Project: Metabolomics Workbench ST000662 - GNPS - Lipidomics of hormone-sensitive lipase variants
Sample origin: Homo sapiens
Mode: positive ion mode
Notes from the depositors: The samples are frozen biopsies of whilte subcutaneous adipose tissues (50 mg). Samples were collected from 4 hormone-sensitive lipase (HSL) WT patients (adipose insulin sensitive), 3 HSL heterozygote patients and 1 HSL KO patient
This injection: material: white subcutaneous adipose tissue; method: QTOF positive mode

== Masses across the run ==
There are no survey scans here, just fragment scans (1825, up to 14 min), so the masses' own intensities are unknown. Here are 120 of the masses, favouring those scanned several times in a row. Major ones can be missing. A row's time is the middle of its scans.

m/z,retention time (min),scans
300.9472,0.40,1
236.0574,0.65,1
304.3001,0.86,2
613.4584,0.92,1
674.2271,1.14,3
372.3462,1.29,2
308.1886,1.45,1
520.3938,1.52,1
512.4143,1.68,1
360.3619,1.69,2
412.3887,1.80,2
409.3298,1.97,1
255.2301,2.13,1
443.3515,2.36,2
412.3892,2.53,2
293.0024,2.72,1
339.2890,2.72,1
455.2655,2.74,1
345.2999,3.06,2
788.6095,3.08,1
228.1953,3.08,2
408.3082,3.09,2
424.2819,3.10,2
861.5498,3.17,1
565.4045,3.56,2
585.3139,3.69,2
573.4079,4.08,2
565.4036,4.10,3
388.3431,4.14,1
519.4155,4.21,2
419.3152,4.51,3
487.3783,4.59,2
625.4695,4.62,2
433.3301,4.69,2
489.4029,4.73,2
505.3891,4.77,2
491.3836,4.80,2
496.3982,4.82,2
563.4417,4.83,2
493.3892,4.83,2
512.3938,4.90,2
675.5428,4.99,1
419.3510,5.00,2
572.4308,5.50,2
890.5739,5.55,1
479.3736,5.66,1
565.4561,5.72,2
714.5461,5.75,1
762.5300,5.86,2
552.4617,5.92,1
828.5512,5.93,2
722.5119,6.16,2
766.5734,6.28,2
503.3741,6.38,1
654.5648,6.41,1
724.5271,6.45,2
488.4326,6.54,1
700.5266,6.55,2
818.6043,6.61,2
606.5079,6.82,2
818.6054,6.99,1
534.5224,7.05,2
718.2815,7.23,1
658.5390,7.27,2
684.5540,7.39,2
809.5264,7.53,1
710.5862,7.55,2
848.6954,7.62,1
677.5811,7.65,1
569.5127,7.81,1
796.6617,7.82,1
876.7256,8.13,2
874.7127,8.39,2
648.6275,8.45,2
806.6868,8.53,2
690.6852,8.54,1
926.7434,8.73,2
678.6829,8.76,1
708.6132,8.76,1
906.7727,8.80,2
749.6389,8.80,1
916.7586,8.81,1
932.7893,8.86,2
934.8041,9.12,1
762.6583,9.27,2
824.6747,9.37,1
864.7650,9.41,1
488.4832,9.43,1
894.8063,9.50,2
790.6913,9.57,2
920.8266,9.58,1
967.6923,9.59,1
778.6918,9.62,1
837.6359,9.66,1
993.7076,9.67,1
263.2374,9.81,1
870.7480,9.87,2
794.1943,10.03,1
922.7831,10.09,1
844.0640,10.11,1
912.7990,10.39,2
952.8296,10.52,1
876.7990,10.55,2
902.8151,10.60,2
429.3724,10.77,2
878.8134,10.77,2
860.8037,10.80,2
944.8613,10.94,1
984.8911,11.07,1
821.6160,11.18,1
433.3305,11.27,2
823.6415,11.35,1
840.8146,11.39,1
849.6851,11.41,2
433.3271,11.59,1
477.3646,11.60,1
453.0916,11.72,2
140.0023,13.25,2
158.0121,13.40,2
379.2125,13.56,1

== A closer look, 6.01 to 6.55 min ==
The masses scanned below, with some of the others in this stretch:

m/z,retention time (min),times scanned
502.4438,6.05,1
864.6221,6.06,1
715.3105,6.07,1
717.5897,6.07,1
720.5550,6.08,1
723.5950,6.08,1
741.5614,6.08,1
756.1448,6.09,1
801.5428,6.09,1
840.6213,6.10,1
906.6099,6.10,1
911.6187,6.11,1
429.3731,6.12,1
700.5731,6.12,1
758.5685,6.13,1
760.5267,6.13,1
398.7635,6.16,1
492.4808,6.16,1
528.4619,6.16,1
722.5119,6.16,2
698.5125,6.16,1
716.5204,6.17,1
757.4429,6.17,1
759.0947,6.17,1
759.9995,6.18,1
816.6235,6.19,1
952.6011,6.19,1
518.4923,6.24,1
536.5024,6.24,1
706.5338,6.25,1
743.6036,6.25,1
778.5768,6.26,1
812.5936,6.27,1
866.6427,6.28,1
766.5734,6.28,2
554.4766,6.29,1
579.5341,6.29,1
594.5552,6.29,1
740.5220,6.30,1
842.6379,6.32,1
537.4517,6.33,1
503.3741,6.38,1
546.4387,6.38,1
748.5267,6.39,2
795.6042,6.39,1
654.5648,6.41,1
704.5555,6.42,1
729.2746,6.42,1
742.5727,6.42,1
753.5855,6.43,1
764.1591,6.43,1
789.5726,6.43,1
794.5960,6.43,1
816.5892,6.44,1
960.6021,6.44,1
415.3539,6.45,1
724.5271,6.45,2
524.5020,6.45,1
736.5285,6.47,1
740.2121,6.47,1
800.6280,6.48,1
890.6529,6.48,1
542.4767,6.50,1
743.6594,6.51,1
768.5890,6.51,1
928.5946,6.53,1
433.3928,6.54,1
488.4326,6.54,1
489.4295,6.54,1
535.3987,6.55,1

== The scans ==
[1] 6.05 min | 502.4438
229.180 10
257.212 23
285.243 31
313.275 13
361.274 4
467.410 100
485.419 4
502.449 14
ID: Level 3: DG 26:0 | C29H56O5 | [M+NH4]+.
Assigned peaks:
502.449: C29H60NO5+ precursor
485.419: C29H57O5+ loss of NH3
467.410: C29H55O4+ loss of H2O + NH3
313.275: C19H37O3+ loss of C10H23NO2
285.243: C17H33O3+
257.212: C15H29O3+
229.180: C13H25O3+

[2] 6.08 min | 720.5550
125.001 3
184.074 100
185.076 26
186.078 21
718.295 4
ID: phosphatidylcholine; PC 31:0; C39H78NO8P; [M+H]+. Only the total of carbons and double bonds is known.
Assigned peaks:
184.074: C5H15NO4P+

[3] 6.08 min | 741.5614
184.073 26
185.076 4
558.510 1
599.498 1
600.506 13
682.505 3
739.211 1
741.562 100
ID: Tentative composition C42H79NO7P+. What was isolated is the M+1 isotope of that ion.

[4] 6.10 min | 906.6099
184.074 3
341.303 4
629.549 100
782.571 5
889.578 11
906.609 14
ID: Fragments are those of a phosphatidylinositol. Mass fits PI 38:3, C47H85O13P, as [M+NH4]+. Sum composition; the individual chains are not resolved.
Assigned peaks:
906.609: C47H89NO13P+ precursor
889.578: C47H86O13P+ loss of NH3
782.571: C44H81NO8P+ loss of C3H8O5
629.549: C41H73O4+

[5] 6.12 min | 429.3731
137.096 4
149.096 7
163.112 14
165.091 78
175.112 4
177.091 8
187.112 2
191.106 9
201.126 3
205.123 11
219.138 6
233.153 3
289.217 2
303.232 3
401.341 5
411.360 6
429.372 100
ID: Ion formula C29H49O2+; adduct and structure open. Class: Prenol lipids. May be an in-source fragment.
Assigned peaks:
429.372: C29H49O2+ precursor
411.360: C29H47O+ loss of H2O
401.341: C27H45O2+ loss of C2H4
233.153: C15H21O2+ loss of C14H28
219.138: C14H19O2+
205.123: C13H17O2+
191.106: C12H15O2+
177.091: C11H13O2+
175.112: C12H15O+
165.091: C10H13O2+
163.112: C11H15O+
149.096: C10H13O+
137.096: C9H13O+

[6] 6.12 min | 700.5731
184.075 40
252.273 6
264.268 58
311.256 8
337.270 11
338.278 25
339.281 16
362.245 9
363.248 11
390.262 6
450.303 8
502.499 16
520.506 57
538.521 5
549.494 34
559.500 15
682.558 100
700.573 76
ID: [M+H]+ of HexCer 18:1;O2/16:0, C40H77NO8 (rule-based lipid annotation). Double-bond positions are not determined.
Assigned peaks:
700.573: C40H78NO8+ precursor
549.494: C38H63NO+•
538.521: C34H68NO3+ loss of C6H10O5
502.499: C34H64NO+ loss of C6H14O7
311.256: C19H35O3+
264.268: C18H34N+

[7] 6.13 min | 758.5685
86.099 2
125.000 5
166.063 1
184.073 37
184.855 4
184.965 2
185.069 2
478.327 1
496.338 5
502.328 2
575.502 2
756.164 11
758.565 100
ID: [M+H]+ of PC 34:2, C42H80NO8P (rule-based lipid annotation). Sum composition; the individual chains are not resolved.
Assigned peaks:
758.565: C42H81NO8P+ precursor
575.502: C37H67O4+ loss of C5H14NO4P
502.328: C26H49NO6P+
496.338: C24H51NO7P+
184.073: C5H15NO4P+
125.000: C2H6O4P+

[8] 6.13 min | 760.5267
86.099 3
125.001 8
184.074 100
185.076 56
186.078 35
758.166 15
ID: ether phosphatidylcholine; PC O-36:8; C44H74NO7P; [M+H]+.
Assigned peaks:
184.074: C5H15NO4P+
125.001: C2H6O4P+

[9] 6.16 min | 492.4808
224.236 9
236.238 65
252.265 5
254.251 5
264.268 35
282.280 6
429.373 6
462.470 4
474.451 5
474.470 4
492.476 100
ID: Tentatively the lipid Cer 32:1;O2 (C32H63NO3, [M+H-H2O]+).
Assigned peaks:
492.476: C32H62NO2+ precursor
474.470: C32H60NO+ loss of H2O
462.470: C31H60NO+ loss of CH2O
282.280: C18H36NO+
264.268: C18H34N+
236.238: C16H30N+
224.236: C15H30N+

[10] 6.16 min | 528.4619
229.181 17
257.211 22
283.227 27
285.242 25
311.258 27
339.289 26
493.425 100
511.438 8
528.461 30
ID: DG 28:1, C31H58O5, [M+NH4]+; diacylglycerol by its class-specific fragments. Only the total of carbons and double bonds is known.
Assigned peaks:
528.461: C31H62NO5+ precursor
511.438: C31H59O5+ loss of NH3
493.425: C31H57O4+ loss of H2O + NH3
339.289: C21H39O3+ loss of C10H23NO2
311.258: C19H35O3+
285.242: C17H33O3+
283.227: C17H31O3+
257.211: C15H29O3+
229.181: C13H25O3+

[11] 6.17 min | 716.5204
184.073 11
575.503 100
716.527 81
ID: Ion formula C39H75NO8P+; adduct and structure open. Class: Glycerophospholipids.
Assigned peaks:
716.527: C39H75NO8P+ precursor
575.503: C37H67O4+ loss of C2H8NO4P
184.073: C5H15NO4P+

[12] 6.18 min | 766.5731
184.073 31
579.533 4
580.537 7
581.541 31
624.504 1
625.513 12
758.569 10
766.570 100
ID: [M+H]+ of PC O-36:5, C44H80NO7P (rule-based lipid annotation).
Assigned peaks:
766.570: C44H81NO7P+ precursor
579.533: C37H71O4+ loss of C7H10NO3P
184.073: C5H15NO4P+

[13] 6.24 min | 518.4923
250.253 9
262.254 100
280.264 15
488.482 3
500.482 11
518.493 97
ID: Ion formula C34H64NO2+; adduct and structure open.
Assigned peaks:
518.493: C34H64NO2+ precursor
500.482: C34H62NO+ loss of H2O
280.264: C18H34NO+
262.254: C18H32N+
250.253: C17H32N+

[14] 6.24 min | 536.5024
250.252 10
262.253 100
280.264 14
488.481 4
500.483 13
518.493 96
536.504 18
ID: Ion C34H66NO3+, likely [M+H]+ of C34H65NO3; structure open. Class: Sphingolipids.
Assigned peaks:
536.504: C34H66NO3+ precursor
518.493: C34H64NO2+ loss of H2O
500.483: C34H62NO+ loss of 2 H2O
488.481: C33H62NO+ loss of CH4O2
280.264: C18H34NO+
262.253: C18H32N+
250.252: C17H32N+

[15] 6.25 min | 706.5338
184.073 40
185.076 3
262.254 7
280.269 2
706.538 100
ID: Level 3: PC 30:0 | C38H76NO8P | [M+H]+. Only the total of carbons and double bonds is known.
Assigned peaks:
706.538: C38H77NO8P+ precursor
262.254: C18H32N+
184.073: C5H15NO4P+

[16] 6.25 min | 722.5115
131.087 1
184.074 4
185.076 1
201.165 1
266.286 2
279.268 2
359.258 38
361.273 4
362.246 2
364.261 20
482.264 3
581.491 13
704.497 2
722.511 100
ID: Ion formula C41H73NO7P+; adduct and structure open. Class: Glycerophospholipids.
Assigned peaks:
722.511: C41H73NO7P+ precursor
482.264: C25H41NO6P+
364.261: C18H39NO4P+
362.246: C18H37NO4P+
361.273: C23H37O3+
359.258: C23H35O3+
279.268: C19H35O+
184.074: C5H15NO4P+

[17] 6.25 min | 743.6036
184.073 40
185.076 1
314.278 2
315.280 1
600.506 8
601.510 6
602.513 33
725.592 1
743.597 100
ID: Level 3: SM 37:2;O2 | C42H83N2O6P | [M+H]+. Only the total of carbons and double bonds is known.
Assigned peaks:
184.073: C5H15NO4P+

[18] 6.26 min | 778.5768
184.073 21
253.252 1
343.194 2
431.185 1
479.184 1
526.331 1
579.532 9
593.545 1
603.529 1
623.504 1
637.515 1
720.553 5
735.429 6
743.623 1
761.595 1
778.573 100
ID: Precursor ion composition C45H81NO7P+; no structure assigned.
Assigned peaks:
778.573: C45H81NO7P+ precursor
579.532: C37H71O4+ loss of C8H10NO3P
343.194: C24H25NO+•
184.073: C5H15NO4P+

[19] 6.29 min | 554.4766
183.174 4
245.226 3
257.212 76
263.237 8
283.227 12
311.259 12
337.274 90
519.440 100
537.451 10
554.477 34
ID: [M+NH4]+ of DG 12:0_18:2, C33H60O5 (rule-based lipid annotation).
Assigned peaks:
554.477: C33H64NO5+ precursor
537.451: C33H61O5+ loss of NH3
519.440: C33H59O4+ loss of H2O + NH3
337.274: C21H37O3+
311.259: C19H35O3+
283.227: C17H31O3+
263.237: C18H31O+
257.212: C15H29O3+

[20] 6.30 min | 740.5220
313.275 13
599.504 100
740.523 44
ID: Level 3: PE 36:4 | C41H74NO8P | [M+H]+. Only the total of carbons and double bonds is known.
Assigned peaks:
740.523: C41H75NO8P+ precursor
599.504: C39H67O4+ loss of C2H8NO4P
313.275: C19H37O3+

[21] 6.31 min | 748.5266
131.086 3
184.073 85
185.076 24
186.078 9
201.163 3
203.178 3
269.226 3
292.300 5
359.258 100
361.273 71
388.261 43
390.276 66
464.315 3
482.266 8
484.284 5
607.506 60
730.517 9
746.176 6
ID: Ion formula C43H75NO7P+; adduct and structure open.
Assigned peaks:
730.517: C43H73NO6P+ loss of H2O
484.284: C25H43NO6P+
482.266: C25H41NO6P+
390.276: C20H41NO4P+
388.261: C20H39NO4P+
361.273: C23H37O3+
359.258: C23H35O3+
292.300: C20H38N+
184.073: C5H15NO4P+

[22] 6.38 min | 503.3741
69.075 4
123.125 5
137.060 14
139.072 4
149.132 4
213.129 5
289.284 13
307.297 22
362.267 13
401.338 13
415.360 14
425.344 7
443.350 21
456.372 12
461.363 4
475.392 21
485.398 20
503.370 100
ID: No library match. No formula scored well. Mass differences fit C2H2O to 461.363.

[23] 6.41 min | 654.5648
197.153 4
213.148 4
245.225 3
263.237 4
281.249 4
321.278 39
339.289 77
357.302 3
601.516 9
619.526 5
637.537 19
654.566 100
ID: Ion C39H76NO6+, likely [M+NH4]+ of C39H72O6; structure open. Class: Fatty Acyls.
Assigned peaks:
654.566: C39H76NO6+ precursor
637.537: C39H73O6+ loss of NH3
619.526: C39H71O5+ loss of H2O + NH3
357.302: C21H41O4+
339.289: C21H39O3+
321.278: C21H37O2+
281.249: C18H33O2+
263.237: C18H31O+
213.148: C12H21O3+
197.153: C12H21O2+
Structure candidates for C39H72O6 [M+NH4]+, most likely first:
CCCCCCCCC1OC1CCCCCCCC(=O)OCC(C)OC(=O)CCCCCCCC1OC1CCCCCCCC (0.21)
CCCCCCCCC1OC1CCCCCCCC(=O)OCCCOC(=O)CCCCCCCC1OC1CCCCCCCC (0.18)
CCCCCCC(O)CC=CCCCCCCCC(=O)OCCCOC(=O)CCCCCCCC=CCC(O)CCCCCC (0.05)
none of these (0.56)

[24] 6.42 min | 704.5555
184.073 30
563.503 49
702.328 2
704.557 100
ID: [M+H]+ of PC O-31:1, C39H78NO7P (rule-based lipid annotation).
Assigned peaks:
704.557: C39H79NO7P+ precursor
563.503: C36H67O4+
184.073: C5H15NO4P+

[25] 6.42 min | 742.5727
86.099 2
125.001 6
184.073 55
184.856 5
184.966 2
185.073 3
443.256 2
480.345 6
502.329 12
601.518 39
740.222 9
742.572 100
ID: ether phosphatidylcholine; PC O-34:3; C42H80NO7P; [M+H]+. Sum composition; the individual chains are not resolved.
Assigned peaks:
742.572: C42H81NO7P+ precursor
601.518: C39H69O4+
502.329: C26H49NO6P+
480.345: C24H51NO6P+
184.073: C5H15NO4P+
125.001: C2H6O4P+

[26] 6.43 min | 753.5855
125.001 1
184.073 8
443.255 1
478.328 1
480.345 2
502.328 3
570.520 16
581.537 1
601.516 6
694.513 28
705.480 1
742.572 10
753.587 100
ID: Probably SM 36:1;O2, C41H83N2O6P, as [M+Na]+.
Assigned peaks:
753.587: C41H83N2NaO6P+ precursor
694.513: C38H74NNaO6P+ loss of C3H9N
480.345: C24H51NO6P+
443.255: C21H41NaO6P+

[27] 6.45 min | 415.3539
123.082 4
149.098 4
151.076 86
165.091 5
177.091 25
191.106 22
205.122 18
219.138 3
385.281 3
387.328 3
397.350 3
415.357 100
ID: Ion formula C28H47O2+; adduct and structure open.
Assigned peaks:
415.357: C28H47O2+ precursor
205.122: C13H17O2+
191.106: C12H15O2+
177.091: C11H13O2+
165.091: C10H13O2+
151.076: C9H11O2+
123.082: C8H11O+
Structure candidates for C28H46O2 [M+H]+, most likely first:
CC(C)=CCCC(C)CCCC(C)CCCC1(C)CCc2cc(O)c(C)c(C)c2O1 (0.08)
CC(C)=CCCC(C)CCCC(C)CCCC1(C)CCc2c(C)c(O)cc(C)c2O1 (0.07)
none of these (0.85)

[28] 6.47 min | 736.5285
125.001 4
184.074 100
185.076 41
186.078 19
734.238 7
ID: ether phosphatidylcholine; PC O-34:6; C42H74NO7P; [M+H]+. Sum composition; the individual chains are not resolved.
Assigned peaks:
184.074: C5H15NO4P+

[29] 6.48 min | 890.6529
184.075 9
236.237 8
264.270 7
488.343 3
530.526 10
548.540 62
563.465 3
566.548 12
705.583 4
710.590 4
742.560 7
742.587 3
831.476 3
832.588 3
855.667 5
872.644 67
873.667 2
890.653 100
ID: Ion C48H92NO13+, likely [M+H]+ of C48H91NO13; structure open.
Assigned peaks:
890.653: C48H92NO13+ precursor
872.644: C48H90NO12+ loss of H2O
742.587: C42H80NO9+ loss of C6H12O4
710.590: C42H80NO7+ loss of C6H12O6
566.548: C36H72NO3+
548.540: C36H70NO2+
264.270: C18H34N+
236.237: C16H30N+
184.075: C12H10NO+

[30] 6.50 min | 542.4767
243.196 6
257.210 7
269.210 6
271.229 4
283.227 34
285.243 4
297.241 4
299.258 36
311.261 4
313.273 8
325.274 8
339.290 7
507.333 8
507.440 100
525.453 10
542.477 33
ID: Level 3: DG 14:1_15:0 | C32H60O5 | [M+NH4]+. Chain lengths come from the fragments; sn-positions and double-bond positions are open.
Assigned peaks:
542.477: C32H64NO5+ precursor
525.453: C32H61O5+ loss of NH3
507.440: C32H59O4+ loss of H2O + NH3
339.290: C21H39O3+
325.274: C20H37O3+
313.273: C19H37O3+
299.258: C18H35O3+
283.227: C17H31O3+
269.210: C16H29O3+
257.210: C15H29O3+
243.196: C14H27O3+

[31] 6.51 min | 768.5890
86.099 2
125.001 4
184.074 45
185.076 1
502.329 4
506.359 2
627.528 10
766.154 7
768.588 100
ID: [M+H]+ of PC O-36:4, C44H82NO7P (rule-based lipid annotation). Only the total of carbons and double bonds is known.
Assigned peaks:
768.588: C44H83NO7P+ precursor
506.359: C26H53NO6P+
502.329: C26H49NO6P+
184.074: C5H15NO4P+
125.001: C2H6O4P+

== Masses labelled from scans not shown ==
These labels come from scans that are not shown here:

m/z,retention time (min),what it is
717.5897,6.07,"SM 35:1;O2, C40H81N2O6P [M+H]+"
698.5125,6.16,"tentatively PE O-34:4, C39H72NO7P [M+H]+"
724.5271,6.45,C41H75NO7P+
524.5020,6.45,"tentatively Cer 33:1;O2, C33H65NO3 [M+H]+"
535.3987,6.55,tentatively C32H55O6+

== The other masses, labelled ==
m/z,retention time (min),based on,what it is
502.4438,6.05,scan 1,"DG 26:0, C29H56O5 [M+NH4]+"
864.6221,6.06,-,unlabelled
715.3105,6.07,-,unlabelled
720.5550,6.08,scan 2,"PC 31:0, C39H78NO8P [M+H]+"
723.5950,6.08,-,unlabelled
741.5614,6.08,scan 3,perhaps an isotope peak of C42H79NO7P+
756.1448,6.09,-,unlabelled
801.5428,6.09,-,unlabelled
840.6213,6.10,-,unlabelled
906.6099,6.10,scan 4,"PI 38:3, C47H85O13P [M+NH4]+"
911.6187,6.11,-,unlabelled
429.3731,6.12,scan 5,C29H49O2+
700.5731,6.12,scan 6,"HexCer 18:1;O2/16:0, C40H77NO8 [M+H]+"
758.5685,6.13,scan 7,"PC 34:2, C42H80NO8P [M+H]+"
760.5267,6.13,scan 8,"PC O-36:8, C44H74NO7P [M+H]+"
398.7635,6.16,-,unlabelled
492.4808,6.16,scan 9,"tentatively Cer 32:1;O2, C32H63NO3 [M+H-H2O]+"
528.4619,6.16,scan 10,"DG 28:1, C31H58O5 [M+NH4]+"
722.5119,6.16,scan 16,C41H73NO7P+
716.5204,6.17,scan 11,C39H75NO8P+
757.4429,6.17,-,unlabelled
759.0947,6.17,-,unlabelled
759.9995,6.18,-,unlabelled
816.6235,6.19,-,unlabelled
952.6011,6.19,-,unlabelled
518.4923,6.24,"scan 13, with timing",probably [M+H-H2O]+ of the molecule that gives 536.5024 (C34H65NO3)
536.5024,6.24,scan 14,probably C34H65NO3 [M+H]+
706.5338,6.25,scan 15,"PC 30:0, C38H76NO8P [M+H]+"
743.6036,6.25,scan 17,"SM 37:2;O2, C42H83N2O6P [M+H]+"
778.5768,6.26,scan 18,C45H81NO7P+
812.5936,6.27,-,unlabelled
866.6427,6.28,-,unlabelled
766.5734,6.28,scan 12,"PC O-36:5, C44H80NO7P [M+H]+"
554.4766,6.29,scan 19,"DG 12:0_18:2, C33H60O5 [M+NH4]+"
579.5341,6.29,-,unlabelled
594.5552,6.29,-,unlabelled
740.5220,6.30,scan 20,"PE 36:4, C41H74NO8P [M+H]+"
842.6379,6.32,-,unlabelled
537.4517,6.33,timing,probably [M+H]+ of the molecule that gives 554.4766 (DG 12:0_18:2)
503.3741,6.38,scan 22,unlabelled
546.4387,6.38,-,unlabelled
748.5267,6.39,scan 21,C43H75NO7P+
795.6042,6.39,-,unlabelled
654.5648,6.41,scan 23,probably C39H72O6 [M+NH4]+
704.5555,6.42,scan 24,"PC O-31:1, C39H78NO7P [M+H]+"
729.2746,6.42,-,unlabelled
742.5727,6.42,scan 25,"PC O-34:3, C42H80NO7P [M+H]+"
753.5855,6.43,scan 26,"likely SM 36:1;O2, C41H83N2O6P [M+Na]+"
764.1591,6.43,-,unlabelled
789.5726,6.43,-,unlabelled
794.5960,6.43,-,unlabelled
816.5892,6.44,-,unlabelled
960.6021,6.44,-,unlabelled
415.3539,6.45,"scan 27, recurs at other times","C28H47O2+ (perhaps background, or a peak's tail)"
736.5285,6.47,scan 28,"PC O-34:6, C42H74NO7P [M+H]+"
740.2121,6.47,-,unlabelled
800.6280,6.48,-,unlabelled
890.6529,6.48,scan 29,probably C48H91NO13 [M+H]+
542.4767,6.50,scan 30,"DG 14:1_15:0, C32H60O5 [M+NH4]+"
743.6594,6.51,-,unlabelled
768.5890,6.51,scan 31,"PC O-36:4, C44H82NO7P [M+H]+"
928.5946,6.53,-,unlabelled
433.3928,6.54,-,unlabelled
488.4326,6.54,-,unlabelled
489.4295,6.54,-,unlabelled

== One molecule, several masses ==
- At 6.24 min, 2 masses probably come from one molecule, C34H65NO3: 536.5024 [M+H]+ and 518.4923 [M+H-H2O]+.
- At 6.29 min, 2 masses probably come from one molecule, DG 12:0_18:2 (C33H60O5): 554.4766 [M+NH4]+ and 537.4517 [M+H]+.